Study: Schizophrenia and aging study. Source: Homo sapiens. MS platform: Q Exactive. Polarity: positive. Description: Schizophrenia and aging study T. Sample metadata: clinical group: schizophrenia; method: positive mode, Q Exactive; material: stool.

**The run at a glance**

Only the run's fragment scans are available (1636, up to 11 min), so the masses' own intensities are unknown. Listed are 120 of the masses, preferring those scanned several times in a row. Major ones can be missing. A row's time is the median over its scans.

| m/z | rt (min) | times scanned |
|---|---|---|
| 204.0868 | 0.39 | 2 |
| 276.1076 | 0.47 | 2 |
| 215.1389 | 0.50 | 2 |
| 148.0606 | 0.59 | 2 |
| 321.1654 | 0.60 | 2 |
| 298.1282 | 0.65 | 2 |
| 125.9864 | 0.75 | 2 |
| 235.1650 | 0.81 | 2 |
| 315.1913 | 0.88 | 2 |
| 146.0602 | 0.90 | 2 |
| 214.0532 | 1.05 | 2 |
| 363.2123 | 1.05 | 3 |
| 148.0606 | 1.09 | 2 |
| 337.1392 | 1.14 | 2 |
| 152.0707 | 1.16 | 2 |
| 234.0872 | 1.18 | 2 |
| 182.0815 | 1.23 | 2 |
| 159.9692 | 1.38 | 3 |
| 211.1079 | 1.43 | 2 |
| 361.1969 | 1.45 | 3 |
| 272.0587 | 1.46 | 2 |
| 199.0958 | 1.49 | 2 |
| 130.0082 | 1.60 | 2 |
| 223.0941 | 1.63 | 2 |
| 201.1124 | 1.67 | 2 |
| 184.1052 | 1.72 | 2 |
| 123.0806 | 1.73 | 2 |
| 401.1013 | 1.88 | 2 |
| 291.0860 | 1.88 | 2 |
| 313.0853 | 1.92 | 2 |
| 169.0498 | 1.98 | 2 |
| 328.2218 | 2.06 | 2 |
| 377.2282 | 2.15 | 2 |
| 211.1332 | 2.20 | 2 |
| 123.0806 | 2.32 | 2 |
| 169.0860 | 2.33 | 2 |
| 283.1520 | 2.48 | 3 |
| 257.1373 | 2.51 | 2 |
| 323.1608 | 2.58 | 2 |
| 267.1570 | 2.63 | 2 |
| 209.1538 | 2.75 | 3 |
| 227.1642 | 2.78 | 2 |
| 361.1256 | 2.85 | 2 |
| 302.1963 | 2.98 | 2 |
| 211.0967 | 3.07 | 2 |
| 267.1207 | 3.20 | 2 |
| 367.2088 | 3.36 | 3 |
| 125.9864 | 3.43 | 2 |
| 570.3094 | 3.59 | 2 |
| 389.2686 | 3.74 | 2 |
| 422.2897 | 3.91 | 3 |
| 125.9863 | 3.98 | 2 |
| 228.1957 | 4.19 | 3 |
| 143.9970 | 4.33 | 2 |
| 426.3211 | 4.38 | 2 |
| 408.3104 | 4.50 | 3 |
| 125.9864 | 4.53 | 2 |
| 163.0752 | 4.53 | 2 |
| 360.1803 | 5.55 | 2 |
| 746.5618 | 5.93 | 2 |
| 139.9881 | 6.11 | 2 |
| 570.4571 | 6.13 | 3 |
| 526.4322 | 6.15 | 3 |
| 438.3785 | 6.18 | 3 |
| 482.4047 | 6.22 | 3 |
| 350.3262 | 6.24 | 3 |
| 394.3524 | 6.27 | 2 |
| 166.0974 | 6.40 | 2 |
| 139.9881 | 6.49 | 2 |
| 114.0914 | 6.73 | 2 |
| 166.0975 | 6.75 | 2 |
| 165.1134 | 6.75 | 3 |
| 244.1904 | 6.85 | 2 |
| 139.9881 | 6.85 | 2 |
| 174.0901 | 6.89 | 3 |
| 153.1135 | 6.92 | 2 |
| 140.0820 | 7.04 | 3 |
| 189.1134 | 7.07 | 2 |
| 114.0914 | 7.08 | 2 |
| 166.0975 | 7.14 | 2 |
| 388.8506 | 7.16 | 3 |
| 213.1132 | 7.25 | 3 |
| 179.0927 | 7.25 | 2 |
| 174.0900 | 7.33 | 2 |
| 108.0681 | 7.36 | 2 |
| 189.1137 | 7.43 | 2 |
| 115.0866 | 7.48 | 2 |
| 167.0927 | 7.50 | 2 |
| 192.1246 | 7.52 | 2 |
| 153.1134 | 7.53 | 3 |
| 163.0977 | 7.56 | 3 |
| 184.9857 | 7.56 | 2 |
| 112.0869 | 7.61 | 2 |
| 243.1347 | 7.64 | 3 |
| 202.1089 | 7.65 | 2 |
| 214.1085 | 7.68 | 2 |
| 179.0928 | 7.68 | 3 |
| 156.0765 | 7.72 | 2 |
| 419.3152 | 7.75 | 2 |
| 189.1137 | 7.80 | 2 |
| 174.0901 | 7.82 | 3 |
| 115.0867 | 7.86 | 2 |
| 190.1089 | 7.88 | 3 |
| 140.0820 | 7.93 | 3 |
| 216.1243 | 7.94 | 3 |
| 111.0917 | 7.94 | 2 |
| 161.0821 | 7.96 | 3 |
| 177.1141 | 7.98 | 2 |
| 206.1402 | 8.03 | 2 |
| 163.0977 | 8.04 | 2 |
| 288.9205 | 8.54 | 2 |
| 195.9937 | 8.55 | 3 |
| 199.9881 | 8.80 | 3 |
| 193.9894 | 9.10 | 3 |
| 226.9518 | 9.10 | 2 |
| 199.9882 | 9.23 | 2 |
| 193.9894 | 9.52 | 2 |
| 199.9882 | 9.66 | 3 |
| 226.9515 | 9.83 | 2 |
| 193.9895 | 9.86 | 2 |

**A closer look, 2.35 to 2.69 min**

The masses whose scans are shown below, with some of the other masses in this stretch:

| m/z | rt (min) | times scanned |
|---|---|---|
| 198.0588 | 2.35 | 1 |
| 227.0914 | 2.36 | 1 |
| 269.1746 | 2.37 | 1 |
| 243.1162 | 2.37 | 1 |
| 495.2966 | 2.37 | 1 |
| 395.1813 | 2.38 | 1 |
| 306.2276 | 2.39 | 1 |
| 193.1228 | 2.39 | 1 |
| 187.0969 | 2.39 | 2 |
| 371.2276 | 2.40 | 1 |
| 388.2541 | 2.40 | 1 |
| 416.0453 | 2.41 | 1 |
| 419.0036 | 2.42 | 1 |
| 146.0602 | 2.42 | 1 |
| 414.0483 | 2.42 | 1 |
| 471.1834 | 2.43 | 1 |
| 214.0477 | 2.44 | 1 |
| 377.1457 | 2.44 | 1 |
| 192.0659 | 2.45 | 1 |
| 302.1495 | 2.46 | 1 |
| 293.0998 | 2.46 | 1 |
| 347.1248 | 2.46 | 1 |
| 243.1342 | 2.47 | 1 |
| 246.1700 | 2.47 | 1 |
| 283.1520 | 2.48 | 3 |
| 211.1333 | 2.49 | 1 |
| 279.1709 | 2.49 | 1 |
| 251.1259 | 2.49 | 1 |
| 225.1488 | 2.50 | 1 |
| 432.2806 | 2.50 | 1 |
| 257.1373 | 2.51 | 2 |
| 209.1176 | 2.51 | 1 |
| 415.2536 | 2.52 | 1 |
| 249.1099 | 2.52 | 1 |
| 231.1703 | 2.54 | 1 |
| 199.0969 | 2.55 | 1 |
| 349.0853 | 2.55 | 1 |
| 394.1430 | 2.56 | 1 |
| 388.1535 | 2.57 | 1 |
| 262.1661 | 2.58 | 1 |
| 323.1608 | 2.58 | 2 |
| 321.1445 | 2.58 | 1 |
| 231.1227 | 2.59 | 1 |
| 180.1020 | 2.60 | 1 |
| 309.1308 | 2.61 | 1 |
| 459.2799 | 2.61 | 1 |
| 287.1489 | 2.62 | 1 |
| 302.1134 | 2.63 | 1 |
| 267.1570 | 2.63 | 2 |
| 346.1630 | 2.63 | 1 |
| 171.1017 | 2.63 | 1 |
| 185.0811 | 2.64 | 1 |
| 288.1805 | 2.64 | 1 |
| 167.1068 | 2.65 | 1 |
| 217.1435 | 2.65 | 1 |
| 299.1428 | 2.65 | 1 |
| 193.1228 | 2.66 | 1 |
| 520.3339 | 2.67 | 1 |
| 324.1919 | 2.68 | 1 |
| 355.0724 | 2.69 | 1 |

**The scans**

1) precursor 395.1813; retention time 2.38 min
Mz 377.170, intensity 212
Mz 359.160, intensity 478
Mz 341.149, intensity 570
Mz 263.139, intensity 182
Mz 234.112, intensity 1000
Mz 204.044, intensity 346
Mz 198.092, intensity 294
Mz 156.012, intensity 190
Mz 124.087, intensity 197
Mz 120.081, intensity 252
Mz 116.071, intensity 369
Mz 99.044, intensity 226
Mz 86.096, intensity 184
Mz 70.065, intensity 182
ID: Likely formula C19H26N2O7 ([M+H]+, ion C19H27N2O7+). (p = 0.88).
Assigned peaks: m/z 377.170 C19H25N2O6+ (H2O lost); m/z 359.160 C19H23N2O5+ (2 H2O lost); m/z 341.149 C19H21N2O4+ (3 H2O lost); m/z 263.139 C14H19N2O3+ (C5H8O4 lost); m/z 234.112 C13H16NO3+ (C6H11NO4 lost); m/z 198.092 C13H12NO+ (C6H15NO6 lost); m/z 120.081 C8H10N+; m/z 116.071 C5H10NO2+; m/z 99.044 C5H7O2+; m/z 86.096 C5H12N+; m/z 70.065 C4H8N+

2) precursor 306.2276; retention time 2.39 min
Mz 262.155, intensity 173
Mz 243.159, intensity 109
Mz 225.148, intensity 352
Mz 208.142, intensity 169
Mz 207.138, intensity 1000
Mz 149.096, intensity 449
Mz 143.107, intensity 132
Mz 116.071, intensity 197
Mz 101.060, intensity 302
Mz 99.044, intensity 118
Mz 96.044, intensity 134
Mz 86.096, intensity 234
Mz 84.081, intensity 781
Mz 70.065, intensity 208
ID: Best ion formula, uncertain: C15H32NO5+. (p = 0.59).
Assigned peaks: m/z 243.159 C13H23O4+; m/z 225.148 C13H21O3+; m/z 207.138 C13H19O2+; m/z 149.096 C10H13O+; m/z 143.107 C8H15O2+ (C7H17NO3 lost); m/z 101.060 C5H9O2+; m/z 99.044 C5H7O2+

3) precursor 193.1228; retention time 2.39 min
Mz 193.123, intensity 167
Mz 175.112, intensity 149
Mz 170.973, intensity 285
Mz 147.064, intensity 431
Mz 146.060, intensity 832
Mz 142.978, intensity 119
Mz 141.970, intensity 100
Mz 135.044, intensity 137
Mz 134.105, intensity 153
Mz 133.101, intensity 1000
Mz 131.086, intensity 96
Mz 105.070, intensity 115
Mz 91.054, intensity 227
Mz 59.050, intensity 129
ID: Composition C12H17O2+; not identified further. A better scan would help confirm this.

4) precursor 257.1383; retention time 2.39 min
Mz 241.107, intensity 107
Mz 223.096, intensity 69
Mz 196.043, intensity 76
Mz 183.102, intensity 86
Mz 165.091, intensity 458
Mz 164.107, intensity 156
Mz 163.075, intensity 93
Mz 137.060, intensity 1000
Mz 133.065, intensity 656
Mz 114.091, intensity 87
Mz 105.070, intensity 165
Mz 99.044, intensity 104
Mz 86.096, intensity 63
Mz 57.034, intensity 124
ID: Likely formula C13H20O5 ([M+H]+, ion C13H21O5+). (p = 0.95).
Structure candidates for C13H20O5 [M+H]+, most likely first: 2-[4-(3-Hydroxypropyl)-2-methoxyphenoxy]-1,3-propanediol, COc1cc(CCCO)ccc1OC(CO)CO 0.17; something else 0.83
Assigned peaks: m/z 241.107 C12H17O5+ (CH4 lost); m/z 223.096 C12H15O4+; m/z 183.102 C10H15O3+ (C3H6O2 lost); m/z 165.091 C10H13O2+ (C3H8O3 lost); m/z 163.075 C10H11O2+; m/z 137.060 C8H9O2+ (C5H12O3 lost); m/z 133.065 C9H9O+; m/z 105.070 C8H9+ (C5H12O5 lost); m/z 99.044 C5H7O2+ (C8H14O3 lost); m/z 57.034 C3H5O+

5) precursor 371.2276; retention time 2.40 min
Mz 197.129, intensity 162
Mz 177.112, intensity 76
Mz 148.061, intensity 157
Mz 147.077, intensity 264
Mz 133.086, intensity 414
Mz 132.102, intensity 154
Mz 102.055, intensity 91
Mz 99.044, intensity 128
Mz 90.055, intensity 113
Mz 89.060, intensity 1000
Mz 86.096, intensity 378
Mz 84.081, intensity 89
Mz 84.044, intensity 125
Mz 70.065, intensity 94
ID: Low-mass fragments fit 148.061 C5H10NO4+, 147.077 C5H11N2O3+, 133.086 C6H13O3+, 132.102 C6H14NO2+, 102.055 C4H8NO2+, 99.044 C5H7O2+, 90.055 C3H8NO2+, 89.060 C4H9O2+, 86.096 C5H12N+, 84.081 C5H10N+, 84.044 C4H6NO+, 70.065 C4H8N+. Commonly read as 133.086 (polyethylene glycol unit), 89.060 (polyethylene glycol unit), 86.096 (leucine or isoleucine immonium), though other structures fit.

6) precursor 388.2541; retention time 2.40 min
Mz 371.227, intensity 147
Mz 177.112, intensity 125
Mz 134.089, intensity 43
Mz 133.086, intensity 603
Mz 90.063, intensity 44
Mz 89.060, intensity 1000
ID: Likely Octaethylene glycol, OCCOCCOCCOCCOCCOCCOCCOCCO (C16H34O9, [M+NH4]+). (p = 0.90).
Structure candidates for C16H34O9 [M+NH4]+, most likely first: Octaethylene glycol, OCCOCCOCCOCCOCCOCCOCCOCCO 0.90; something else 0.10
Assigned peaks: m/z 371.227 C16H35O9+ (NH3 lost); m/z 177.112 C8H17O4+ (*CCOCCOCCOCCO); m/z 133.086 C6H13O3+ (*CCOCCOCCO); m/z 89.060 C4H9O2+ (*CCOCCO)

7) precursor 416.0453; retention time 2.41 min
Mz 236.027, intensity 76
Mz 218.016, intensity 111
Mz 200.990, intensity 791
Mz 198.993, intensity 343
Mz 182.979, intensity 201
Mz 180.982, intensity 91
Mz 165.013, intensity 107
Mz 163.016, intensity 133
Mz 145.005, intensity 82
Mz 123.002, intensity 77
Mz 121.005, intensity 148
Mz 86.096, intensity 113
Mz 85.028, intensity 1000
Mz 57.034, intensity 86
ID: Tentatively Sucralose, OCC1OC(OC2(CCl)OC(CCl)C(O)C2O)C(O)C(O)C1Cl or a related isomer (C12H19Cl3O8, [M+NH4]+). The selected precursor is its M+2 isotope peak. (p = 0.53)

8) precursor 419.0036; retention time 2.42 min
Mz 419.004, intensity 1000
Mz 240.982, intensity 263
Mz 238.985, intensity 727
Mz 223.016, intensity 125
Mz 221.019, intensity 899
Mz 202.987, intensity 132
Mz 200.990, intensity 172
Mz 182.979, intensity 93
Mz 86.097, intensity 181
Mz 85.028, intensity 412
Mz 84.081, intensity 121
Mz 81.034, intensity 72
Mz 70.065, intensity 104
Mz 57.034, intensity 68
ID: Low-mass fragments fit 86.097 C5H12N+, 85.028 C4H5O2+, 84.081 C5H10N+, 81.034 C5H5O+, 70.065 C4H8N+, 57.034 C3H5O+. Commonly read as 86.097 (leucine or isoleucine immonium), though other structures fit.

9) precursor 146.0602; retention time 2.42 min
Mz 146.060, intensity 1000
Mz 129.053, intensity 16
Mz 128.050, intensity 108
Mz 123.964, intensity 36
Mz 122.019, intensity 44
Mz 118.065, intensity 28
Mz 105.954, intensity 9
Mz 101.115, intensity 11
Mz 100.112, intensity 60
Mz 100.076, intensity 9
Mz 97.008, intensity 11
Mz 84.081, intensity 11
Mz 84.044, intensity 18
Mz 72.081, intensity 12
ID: Composition C9H8NO+; not identified further.

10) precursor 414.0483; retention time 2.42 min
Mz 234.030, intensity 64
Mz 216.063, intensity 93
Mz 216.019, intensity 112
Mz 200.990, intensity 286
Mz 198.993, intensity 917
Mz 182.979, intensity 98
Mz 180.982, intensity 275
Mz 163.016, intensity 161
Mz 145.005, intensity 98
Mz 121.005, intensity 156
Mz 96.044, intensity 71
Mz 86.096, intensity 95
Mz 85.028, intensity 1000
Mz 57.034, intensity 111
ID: Composition C12H23Cl3NO8+; not identified further. (p = 1.00). Likely class: Organooxygen compounds.
Assigned peaks: m/z 234.030 C6H14Cl2NO4+ (C6H9ClO4 lost); m/z 216.063 C6H15ClNO5+ (C6H8Cl2O3 lost); m/z 216.019 C6H12Cl2NO3+ (C6H11ClO5 lost); m/z 198.993 C6H9Cl2O3+; m/z 180.982 C6H7Cl2O2+; m/z 163.016 C6H8ClO3+; m/z 145.005 C6H6ClO2+; m/z 121.005 C4H6ClO2+; m/z 85.028 C4H5O2+; m/z 57.034 C3H5O+

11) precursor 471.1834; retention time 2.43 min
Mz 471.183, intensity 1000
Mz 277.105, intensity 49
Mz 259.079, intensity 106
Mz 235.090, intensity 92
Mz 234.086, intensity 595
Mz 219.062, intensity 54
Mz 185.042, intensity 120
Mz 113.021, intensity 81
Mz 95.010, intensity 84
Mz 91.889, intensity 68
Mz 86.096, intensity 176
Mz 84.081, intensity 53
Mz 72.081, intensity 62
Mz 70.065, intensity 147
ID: Low-mass fragments fit 86.096 C5H12N+, 84.081 C5H10N+, 72.081 C4H10N+, 70.065 C4H8N+. Commonly read as 86.096 (leucine or isoleucine immonium), 70.065 (proline immonium), though other structures fit.

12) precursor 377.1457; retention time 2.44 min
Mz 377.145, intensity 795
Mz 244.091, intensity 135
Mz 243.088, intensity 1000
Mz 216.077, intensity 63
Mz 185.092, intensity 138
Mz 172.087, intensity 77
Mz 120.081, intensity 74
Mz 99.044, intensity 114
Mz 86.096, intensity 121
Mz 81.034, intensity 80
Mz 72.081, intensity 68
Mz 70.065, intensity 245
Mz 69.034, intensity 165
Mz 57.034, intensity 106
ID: Formula C17H20N4O6, ion [M+H]+. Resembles Riboflavin (Cc1cc2nc3c(=O)[nH]c(=O)nc-3n(CC(O)C(O)C(O)CO)c2cc1C) but not peak for peak; possibly an isomer.
Assigned peaks: m/z 377.145 C17H21N4O6+ (precursor); m/z 243.088 C12H11N4O2+ (C5H10O4 lost); m/z 216.077 C11H10N3O2+ (C6H11NO4 lost); m/z 172.087 C10H10N3+; m/z 99.044 C5H7O2+; m/z 81.034 C5H5O+; m/z 69.034 C4H5O+; m/z 57.034 C3H5O+

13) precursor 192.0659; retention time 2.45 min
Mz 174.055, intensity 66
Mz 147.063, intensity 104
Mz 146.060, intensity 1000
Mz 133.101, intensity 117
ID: Composition C10H10NO3+; not identified further. (p = 0.99). Likely class: Indoles and derivatives.
Assigned peaks: m/z 174.055 C10H8NO2+ (H2O lost); m/z 146.060 C9H8NO+ (CH2O2 lost)

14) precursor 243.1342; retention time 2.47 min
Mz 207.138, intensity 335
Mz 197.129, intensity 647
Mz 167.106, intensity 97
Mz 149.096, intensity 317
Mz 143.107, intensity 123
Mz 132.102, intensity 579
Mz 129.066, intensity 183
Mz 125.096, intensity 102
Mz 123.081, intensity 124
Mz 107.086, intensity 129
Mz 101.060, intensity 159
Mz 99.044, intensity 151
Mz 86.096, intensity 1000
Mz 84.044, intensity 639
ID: Likely formula C11H18N2O4 ([M+H]+, ion C11H19N2O4+). (p = 0.92). Likely class: Carboxylic acids and derivatives.
Structure candidates for C11H18N2O4 [M+H]+, most likely first: Pyroglutamylleucine, CC(C)CC(NC(=O)C1CCC(=O)N1)C(=O)O 0.13; CC(C)CC1NC(=O)C(CCC(=O)O)NC1=O 0.03; something else 0.84
Assigned peaks: m/z 197.129 C10H17N2O2+ (CH2O2 lost); m/z 167.106 C10H15O2+ (CH4N2O2 lost); m/z 149.096 C10H13O+ (CH6N2O3 lost); m/z 143.107 C8H15O2+ (C3H4N2O2 lost); m/z 132.102 C6H14NO2+ (C5H5NO2 lost); m/z 129.066 C5H9N2O2+ (C6H10O2 lost); m/z 125.096 C8H13O+ (C3H6N2O3 lost); m/z 123.081 C8H11O+ (C3H8N2O3 lost); m/z 107.086 C8H11+ (C3H8N2O4 lost); m/z 101.060 C5H9O2+ (C6H10N2O2 lost); m/z 99.044 C5H7O2+ (C6H12N2O2 lost); m/z 86.096 C5H12N+ (C6H7NO4 lost); m/z 84.044 C4H6NO+ (C7H13NO3 lost)

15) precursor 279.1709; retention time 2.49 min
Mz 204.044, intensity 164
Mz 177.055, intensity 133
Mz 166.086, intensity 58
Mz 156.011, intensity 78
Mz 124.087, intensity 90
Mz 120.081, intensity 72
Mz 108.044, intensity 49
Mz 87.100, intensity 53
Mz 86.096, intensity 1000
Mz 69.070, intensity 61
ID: Likely formula C15H22N2O3 ([M+H]+, ion C15H23N2O3+). (p = 0.94). Likely class: Carboxylic acids and derivatives.
Structure candidates for C15H22N2O3 [M+H]+, most likely first: H-Ile-Phe, CCC(C)C(N)C(=O)NC(Cc1ccccc1)C(=O)O 0.16; H-Leu-Phe-OH, CC(C)CC(N)C(=O)NC(Cc1ccccc1)C(=O)O 0.12; something else 0.72
Assigned peaks: m/z 177.055 C10H9O3+ (C5H14N2 lost); m/z 166.086 C9H12NO2+ (C6H11NO lost); m/z 120.081 C8H10N+ (C7H13NO3 lost); m/z 108.044 C6H6NO+ (C9H17NO2 lost); m/z 86.096 C5H12N+ (C10H11NO3 lost); m/z 69.070 C5H9+

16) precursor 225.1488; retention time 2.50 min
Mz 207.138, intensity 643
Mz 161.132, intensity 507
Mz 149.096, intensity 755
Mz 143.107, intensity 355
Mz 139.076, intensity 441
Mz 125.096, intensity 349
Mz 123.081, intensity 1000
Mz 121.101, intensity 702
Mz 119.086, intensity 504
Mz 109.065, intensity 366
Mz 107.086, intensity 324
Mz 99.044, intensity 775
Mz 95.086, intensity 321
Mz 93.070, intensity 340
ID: Formula only (level 4): ion C13H21O3+; adduct uncertain.
Assigned peaks: m/z 207.138 C13H19O2+ (H2O lost); m/z 161.132 C12H17+ (CH2O2 + H2O lost); m/z 149.096 C10H13O+ (C3H8O2 lost); m/z 143.107 C8H15O2+ (C5H6O lost); m/z 139.076 C8H11O2+ (C5H10O lost); m/z 125.096 C8H13O+ (C5H8O2 lost); m/z 123.081 C8H11O+ (C5H10O2 lost); m/z 121.101 C9H13+ (C4H8O3 lost); m/z 119.086 C9H11+ (C4H10O3 lost); m/z 109.065 C7H9O+ (C6H12O2 lost); m/z 107.086 C8H11+ (C5H10O3 lost); m/z 99.044 C5H7O2+ (C8H14O lost); m/z 95.086 C7H11+ (C6H10O3 lost); m/z 93.070 C7H9+ (C6H12O3 lost)

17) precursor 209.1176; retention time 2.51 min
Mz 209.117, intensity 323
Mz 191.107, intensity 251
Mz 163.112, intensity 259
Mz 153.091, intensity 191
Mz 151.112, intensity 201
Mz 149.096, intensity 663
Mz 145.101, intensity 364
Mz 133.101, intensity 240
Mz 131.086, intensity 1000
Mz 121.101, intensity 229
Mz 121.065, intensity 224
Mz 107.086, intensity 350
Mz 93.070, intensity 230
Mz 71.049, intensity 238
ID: Composition C12H17O3+; not identified further. (p = 1.00).
Assigned peaks: m/z 209.117 C12H17O3+ (precursor); m/z 191.107 C12H15O2+ (H2O lost); m/z 163.112 C11H15O+ (CH2O2 lost); m/z 153.091 C9H13O2+ (C3H4O lost); m/z 151.112 C10H15O+ (C2H2O2 lost); m/z 149.096 C10H13O+ (C2H4O2 lost); m/z 145.101 C11H13+ (CH2O2 + H2O lost); m/z 133.101 C10H13+ (C2H4O3 lost); m/z 131.086 C10H11+ (C2H6O3 lost); m/z 121.101 C9H13+ (C3H4O3 lost); m/z 121.065 C8H9O+ (C4H8O2 lost); m/z 107.086 C8H11+ (C4H6O3 lost); m/z 93.070 C7H9+ (C5H8O3 lost); m/z 71.049 C4H7O+ (C8H10O2 lost)

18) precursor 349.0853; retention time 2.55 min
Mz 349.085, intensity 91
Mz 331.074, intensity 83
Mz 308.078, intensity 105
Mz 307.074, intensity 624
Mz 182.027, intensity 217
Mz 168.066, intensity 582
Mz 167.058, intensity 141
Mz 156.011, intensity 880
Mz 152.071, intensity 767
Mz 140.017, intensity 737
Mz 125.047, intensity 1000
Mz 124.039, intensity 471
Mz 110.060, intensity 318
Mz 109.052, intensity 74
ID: Likely formula C16H16N2O5S ([M+H]+, ion C16H17N2O5S+). (p = 1.00).
Assigned peaks: m/z 349.085 C16H17N2O5S+ (precursor); m/z 331.074 C16H15N2O4S+ (H2O lost); m/z 307.074 C14H15N2O4S+ (C2H2O lost); m/z 182.027 C8H8NO2S+ (C8H9NO3 lost); m/z 168.066 C8H10NO3+ (C8H7NO2S lost); m/z 167.058 C8H9NO3+•; m/z 156.011 C6H6NO2S+ (C10H11NO3 lost); m/z 152.071 C8H10NO2+ (C8H7NO3S lost); m/z 140.017 C6H6NOS+; m/z 125.047 C6H7NO2+•; m/z 124.039 C6H6NO2+; m/z 110.060 C6H8NO+

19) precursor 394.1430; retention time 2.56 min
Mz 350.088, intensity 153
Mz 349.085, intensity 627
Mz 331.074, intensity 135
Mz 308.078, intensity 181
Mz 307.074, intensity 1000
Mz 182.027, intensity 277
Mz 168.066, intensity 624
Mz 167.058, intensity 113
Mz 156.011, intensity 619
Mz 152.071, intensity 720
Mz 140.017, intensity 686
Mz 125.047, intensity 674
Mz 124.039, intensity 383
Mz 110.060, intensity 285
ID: Best ion formula, uncertain: C18H24N3O5S+. (p = 0.55).
Assigned peaks: m/z 349.085 C16H17N2O5S+ (C2H7N lost); m/z 331.074 C16H15N2O4S+; m/z 307.074 C14H15N2O4S+ (C4H9NO lost); m/z 182.027 C8H8NO2S+; m/z 168.066 C8H10NO3+; m/z 167.058 C8H9NO3+•; m/z 156.011 C6H6NO2S+; m/z 152.071 C8H10NO2+; m/z 140.017 C6H6NOS+; m/z 125.047 C6H7NO2+•; m/z 124.039 C6H6NO2+; m/z 110.060 C6H8NO+

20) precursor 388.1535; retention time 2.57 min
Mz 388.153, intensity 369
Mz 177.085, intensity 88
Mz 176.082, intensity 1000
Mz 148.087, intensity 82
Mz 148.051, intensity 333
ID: [M+H]+ of C19H22ClN5O2; best candidate, uncertain: 4'-hydroxytrazodone, O=c1n(CCCN2CCN(c3ccc(O)c(Cl)c3)CC2)nc2ccccn12. (p = 0.63). Likely class: Diazinanes.
Structure candidates for C19H22ClN5O2 [M+H]+, most likely first: 4'-hydroxytrazodone, O=c1n(CCCN2CCN(c3ccc(O)c(Cl)c3)CC2)nc2ccccn12 0.63; O=c1n(CCC[N+]2([O-])CCN(c3cccc(Cl)c3)CC2)nc2ccccn12 0.04; something else 0.33
Assigned peaks: m/z 388.153 C19H23ClN5O2+ (precursor); m/z 176.082 C9H10N3O+; m/z 148.087 C8H10N3+; m/z 148.051 C7H6N3O+

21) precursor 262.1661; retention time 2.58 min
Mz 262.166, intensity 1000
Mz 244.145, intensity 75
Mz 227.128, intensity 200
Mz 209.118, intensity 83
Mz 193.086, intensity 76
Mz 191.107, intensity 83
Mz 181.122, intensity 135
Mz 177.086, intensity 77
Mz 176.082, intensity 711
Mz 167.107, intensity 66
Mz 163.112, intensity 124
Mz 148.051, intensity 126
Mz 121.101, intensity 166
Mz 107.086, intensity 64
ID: Best ion formula, uncertain: C12H24NO5+. A better scan would help confirm this.

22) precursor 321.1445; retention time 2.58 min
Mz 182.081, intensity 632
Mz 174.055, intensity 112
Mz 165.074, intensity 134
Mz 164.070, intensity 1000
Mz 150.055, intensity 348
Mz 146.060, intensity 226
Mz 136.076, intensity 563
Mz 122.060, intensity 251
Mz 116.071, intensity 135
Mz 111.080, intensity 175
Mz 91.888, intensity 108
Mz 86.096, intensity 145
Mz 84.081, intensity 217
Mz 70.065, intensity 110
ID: Best ion formula, uncertain: C16H21N2O5+. Another ion of the same compound would help confirm this. (p = 0.65).
Assigned peaks: m/z 182.081 C9H12NO3+ (C7H9NO2 lost); m/z 174.055 C10H8NO2+ (C6H13NO3 lost); m/z 164.070 C9H10NO2+ (C7H11NO3 lost); m/z 150.055 C8H8NO2+ (C8H13NO3 lost); m/z 146.060 C9H8NO+ (C7H13NO4 lost); m/z 136.076 C8H10NO+ (C8H11NO4 lost); m/z 122.060 C7H8NO+ (C9H13NO4 lost); m/z 116.071 C5H10NO2+; m/z 111.080 C7H11O+; m/z 86.096 C5H12N+; m/z 84.081 C5H10N+; m/z 70.065 C4H8N+

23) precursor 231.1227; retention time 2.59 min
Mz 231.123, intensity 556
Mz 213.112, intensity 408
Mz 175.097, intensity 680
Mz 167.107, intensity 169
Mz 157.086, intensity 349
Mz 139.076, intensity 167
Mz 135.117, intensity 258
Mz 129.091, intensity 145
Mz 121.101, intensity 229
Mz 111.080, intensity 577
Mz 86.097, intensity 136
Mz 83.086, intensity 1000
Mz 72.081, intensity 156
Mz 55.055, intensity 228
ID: Precursor loses H2O to 213.112, CH2O2 + H2O to 167.107. Low-mass fragments fit 157.086 C8H13O3+, 129.091 C7H13O2+, 121.101 C9H13+, 111.080 C7H11O+, 86.097 C5H12N+, 83.086 C6H11+, 72.081 C4H10N+, 55.055 C4H7+.

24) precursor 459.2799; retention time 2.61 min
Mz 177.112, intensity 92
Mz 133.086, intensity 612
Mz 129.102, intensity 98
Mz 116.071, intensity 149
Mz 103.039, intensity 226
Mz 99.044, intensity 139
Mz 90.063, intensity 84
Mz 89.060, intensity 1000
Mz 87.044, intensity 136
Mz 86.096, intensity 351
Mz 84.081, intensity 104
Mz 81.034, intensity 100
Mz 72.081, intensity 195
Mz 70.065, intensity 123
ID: Low-mass fragments fit 133.086 C6H13O3+, 129.102 C6H13N2O+, 116.071 C5H10NO2+, 103.039 C4H7O3+, 99.044 C5H7O2+, 89.060 C4H9O2+, 87.044 C4H7O2+, 86.096 C5H12N+, 84.081 C5H10N+, 81.034 C5H5O+, 72.081 C4H10N+, 70.065 C4H8N+. Commonly read as 133.086 (polyethylene glycol unit), 89.060 (polyethylene glycol unit), 86.096 (leucine or isoleucine immonium), though other structures fit.

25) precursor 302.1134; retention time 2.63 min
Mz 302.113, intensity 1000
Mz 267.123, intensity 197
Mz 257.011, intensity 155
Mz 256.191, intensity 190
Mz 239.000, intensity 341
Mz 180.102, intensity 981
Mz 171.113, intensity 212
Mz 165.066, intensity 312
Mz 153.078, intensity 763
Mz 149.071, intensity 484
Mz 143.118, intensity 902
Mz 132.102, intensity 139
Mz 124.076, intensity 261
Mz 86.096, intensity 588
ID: Best ion formula, uncertain: C15H16N3O4+. A better scan would help confirm this.

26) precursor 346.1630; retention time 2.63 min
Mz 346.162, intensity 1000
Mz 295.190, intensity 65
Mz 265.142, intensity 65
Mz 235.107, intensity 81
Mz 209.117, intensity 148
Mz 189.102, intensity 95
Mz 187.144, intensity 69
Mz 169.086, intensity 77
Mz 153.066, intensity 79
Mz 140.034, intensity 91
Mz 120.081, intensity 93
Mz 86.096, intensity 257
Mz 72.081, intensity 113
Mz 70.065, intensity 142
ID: Low-mass fragments fit 153.066 C7H9N2O2+, 140.034 C6H6NO3+, 120.081 C8H10N+, 86.096 C5H12N+, 72.081 C4H10N+, 70.065 C4H8N+. Commonly read as 120.081 (phenylalanine immonium), 86.096 (leucine or isoleucine immonium), 70.065 (proline immonium), though other structures fit.

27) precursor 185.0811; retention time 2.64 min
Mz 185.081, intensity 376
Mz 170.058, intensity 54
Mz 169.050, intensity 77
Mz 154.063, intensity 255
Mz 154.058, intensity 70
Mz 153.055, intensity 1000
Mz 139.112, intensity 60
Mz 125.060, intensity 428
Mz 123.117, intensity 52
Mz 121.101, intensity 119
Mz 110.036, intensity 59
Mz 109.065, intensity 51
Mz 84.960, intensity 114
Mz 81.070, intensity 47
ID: Likely formula C9H12O4 ([M+H]+, ion C9H13O4+). (p = 0.98).
Structure candidates for C9H12O4 [M+H]+, most likely first: 2,4,5-trimethoxyphenol, COc1cc(OC)c(OC)cc1O 0.20; 3,4,5-Trimethoxyphenol, COc1cc(O)cc(OC)c1OC 0.08; something else 0.72
Assigned peaks: m/z 185.081 C9H13O4+ (precursor); m/z 169.050 C8H9O4+ (CH4 lost); m/z 154.063 C8H10O3+•; m/z 153.055 C8H9O3+ (CH4O lost); m/z 125.060 C7H9O2+ (C2H4O2 lost); m/z 109.065 C7H9O+ (C2H4O3 lost); m/z 81.070 C6H9+ (C3H4O4 lost)

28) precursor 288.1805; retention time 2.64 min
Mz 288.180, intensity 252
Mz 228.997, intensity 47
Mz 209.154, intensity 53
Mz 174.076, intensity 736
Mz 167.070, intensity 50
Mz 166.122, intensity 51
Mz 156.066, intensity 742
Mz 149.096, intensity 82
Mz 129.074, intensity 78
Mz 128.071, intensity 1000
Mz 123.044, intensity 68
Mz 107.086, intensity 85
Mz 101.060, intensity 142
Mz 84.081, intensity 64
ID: Likely formula C14H25NO5 ([M+H]+, ion C14H26NO5+). (p = 0.88). Likely class: Carboxylic acids and derivatives.
Assigned peaks: m/z 288.180 C14H26NO5+ (precursor); m/z 209.154 C13H21O2+ (CH5NO3 lost); m/z 174.076 C7H12NO4+ (C7H14O lost); m/z 166.122 C10H16NO+ (C4H10O4 lost); m/z 156.066 C7H10NO3+ (C7H16O2 lost); m/z 149.096 C10H13O+; m/z 128.071 C6H10NO2+ (C8H16O3 lost); m/z 123.044 C7H7O2+; m/z 107.086 C8H11+ (C6H15NO5 lost); m/z 101.060 C5H9O2+ (C9H17NO3 lost); m/z 84.081 C5H10N+

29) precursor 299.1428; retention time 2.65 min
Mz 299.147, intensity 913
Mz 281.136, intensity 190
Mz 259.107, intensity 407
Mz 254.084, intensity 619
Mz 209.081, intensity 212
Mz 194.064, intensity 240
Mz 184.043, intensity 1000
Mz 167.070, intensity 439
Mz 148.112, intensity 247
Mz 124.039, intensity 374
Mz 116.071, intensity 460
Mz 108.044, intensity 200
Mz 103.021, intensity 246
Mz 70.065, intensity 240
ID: Precursor loses C2H7N to 254.084. Low-mass fragments fit 148.112 C10H14N+, 124.039 C6H6NO2+, 116.071 C5H10NO2+, 108.044 C6H6NO+, 70.065 C4H8N+. Commonly read as 70.065 (proline immonium), though other structures fit. Formula candidates: C14H23N2O3S+ 0.09.

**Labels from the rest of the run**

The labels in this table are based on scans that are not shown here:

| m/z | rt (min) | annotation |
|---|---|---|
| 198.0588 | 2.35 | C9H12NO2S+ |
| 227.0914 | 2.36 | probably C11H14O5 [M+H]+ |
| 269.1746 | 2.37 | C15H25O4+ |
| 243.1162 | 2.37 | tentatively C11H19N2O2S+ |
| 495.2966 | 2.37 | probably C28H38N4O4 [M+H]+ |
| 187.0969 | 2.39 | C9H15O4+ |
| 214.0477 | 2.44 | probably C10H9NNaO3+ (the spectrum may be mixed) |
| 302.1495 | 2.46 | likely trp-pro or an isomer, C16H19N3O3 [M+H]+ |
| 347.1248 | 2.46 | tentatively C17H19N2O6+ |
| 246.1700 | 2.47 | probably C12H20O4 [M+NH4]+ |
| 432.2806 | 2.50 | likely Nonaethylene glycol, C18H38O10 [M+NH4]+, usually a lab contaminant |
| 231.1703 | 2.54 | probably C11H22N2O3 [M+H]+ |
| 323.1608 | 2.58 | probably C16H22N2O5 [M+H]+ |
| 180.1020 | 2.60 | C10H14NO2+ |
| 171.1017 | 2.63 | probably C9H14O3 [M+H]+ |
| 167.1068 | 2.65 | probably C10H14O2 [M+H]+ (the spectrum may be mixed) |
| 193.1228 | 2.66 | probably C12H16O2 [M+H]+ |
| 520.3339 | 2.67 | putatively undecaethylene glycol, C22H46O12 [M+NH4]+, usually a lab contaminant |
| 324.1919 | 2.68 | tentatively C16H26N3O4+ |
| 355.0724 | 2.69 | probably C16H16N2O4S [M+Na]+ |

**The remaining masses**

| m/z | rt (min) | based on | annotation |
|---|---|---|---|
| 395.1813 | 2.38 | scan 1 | probably C19H26N2O7 [M+H]+ |
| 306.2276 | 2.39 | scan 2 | tentatively C15H32NO5+ |
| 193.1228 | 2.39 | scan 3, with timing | probably [M+H-2H2O]+ of the molecule that gives 246.1700 (C12H20O4) |
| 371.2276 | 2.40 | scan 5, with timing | probably [M+H]+ of the molecule that gives 388.2541 (likely Octaethylene glycol), usually a lab contaminant |
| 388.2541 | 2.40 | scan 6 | likely Octaethylene glycol, C16H34O9 [M+NH4]+, usually a lab contaminant |
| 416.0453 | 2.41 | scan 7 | perhaps an isotope peak of C12H23Cl3NO8+ |
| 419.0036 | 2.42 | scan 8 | no label |
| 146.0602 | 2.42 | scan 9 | probably C9H8NO+ |
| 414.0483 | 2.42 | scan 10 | C12H23Cl3NO8+ |
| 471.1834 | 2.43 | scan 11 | no label |
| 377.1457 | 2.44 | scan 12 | tentatively Riboflavin or an isomer, C17H20N4O6 [M+H]+ |
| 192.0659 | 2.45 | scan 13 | C10H10NO3+ |
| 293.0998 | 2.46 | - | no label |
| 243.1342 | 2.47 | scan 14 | probably C11H18N2O4 [M+H]+ |
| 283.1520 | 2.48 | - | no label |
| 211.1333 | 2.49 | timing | probably [M+H-H2O]+ of the molecule that gives 246.1700 (C12H20O4) |
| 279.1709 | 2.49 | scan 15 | probably C15H22N2O3 [M+H]+ |
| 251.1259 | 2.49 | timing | probably [M+Na]+ of the molecule that gives 246.1700 (C12H20O4) |
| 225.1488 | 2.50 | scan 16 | C13H21O3+ |
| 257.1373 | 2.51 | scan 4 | probably C13H20O5 [M+H]+ |
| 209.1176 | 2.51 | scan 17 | C12H17O3+ |
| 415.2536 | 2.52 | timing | probably [M+H]+ of the molecule that gives 432.2806 (likely Nonaethylene glycol), usually a lab contaminant |
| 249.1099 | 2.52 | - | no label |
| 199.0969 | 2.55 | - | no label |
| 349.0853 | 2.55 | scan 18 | probably C16H16N2O5S [M+H]+ |
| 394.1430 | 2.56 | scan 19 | tentatively C18H24N3O5S+ |
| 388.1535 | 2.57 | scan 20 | tentatively 4'-hydroxytrazodone, C19H22ClN5O2 [M+H]+ |
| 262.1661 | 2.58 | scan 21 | tentatively C12H24NO5+ |
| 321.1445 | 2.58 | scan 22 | tentatively C16H21N2O5+ |
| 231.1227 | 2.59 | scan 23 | no label |
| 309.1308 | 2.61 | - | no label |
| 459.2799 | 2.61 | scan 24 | no label |
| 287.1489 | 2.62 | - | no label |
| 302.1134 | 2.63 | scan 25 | tentatively C15H16N3O4+ |
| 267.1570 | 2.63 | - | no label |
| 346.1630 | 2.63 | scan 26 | no label |
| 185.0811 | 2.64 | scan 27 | probably C9H12O4 [M+H]+ |
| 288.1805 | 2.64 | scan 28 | probably C14H25NO5 [M+H]+ |
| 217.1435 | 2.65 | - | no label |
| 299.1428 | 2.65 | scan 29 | no label |

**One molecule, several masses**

- At 2.40 min, 2 masses probably come from one molecule, likely Octaethylene glycol (C16H34O9), usually a lab contaminant: 388.2541 [M+NH4]+ and 371.2276 [M+H]+.
- At 2.47 min, 4 masses probably come from one molecule, C12H20O4: 246.1700 [M+NH4]+, 251.1259 [M+Na]+, 211.1333 [M+H-H2O]+ and 193.1228 [M+H-2H2O]+.
- At 2.50 min, 2 masses probably come from one molecule, likely Nonaethylene glycol (C18H38O10), usually a lab contaminant: 432.2806 [M+NH4]+ and 415.2536 [M+H]+.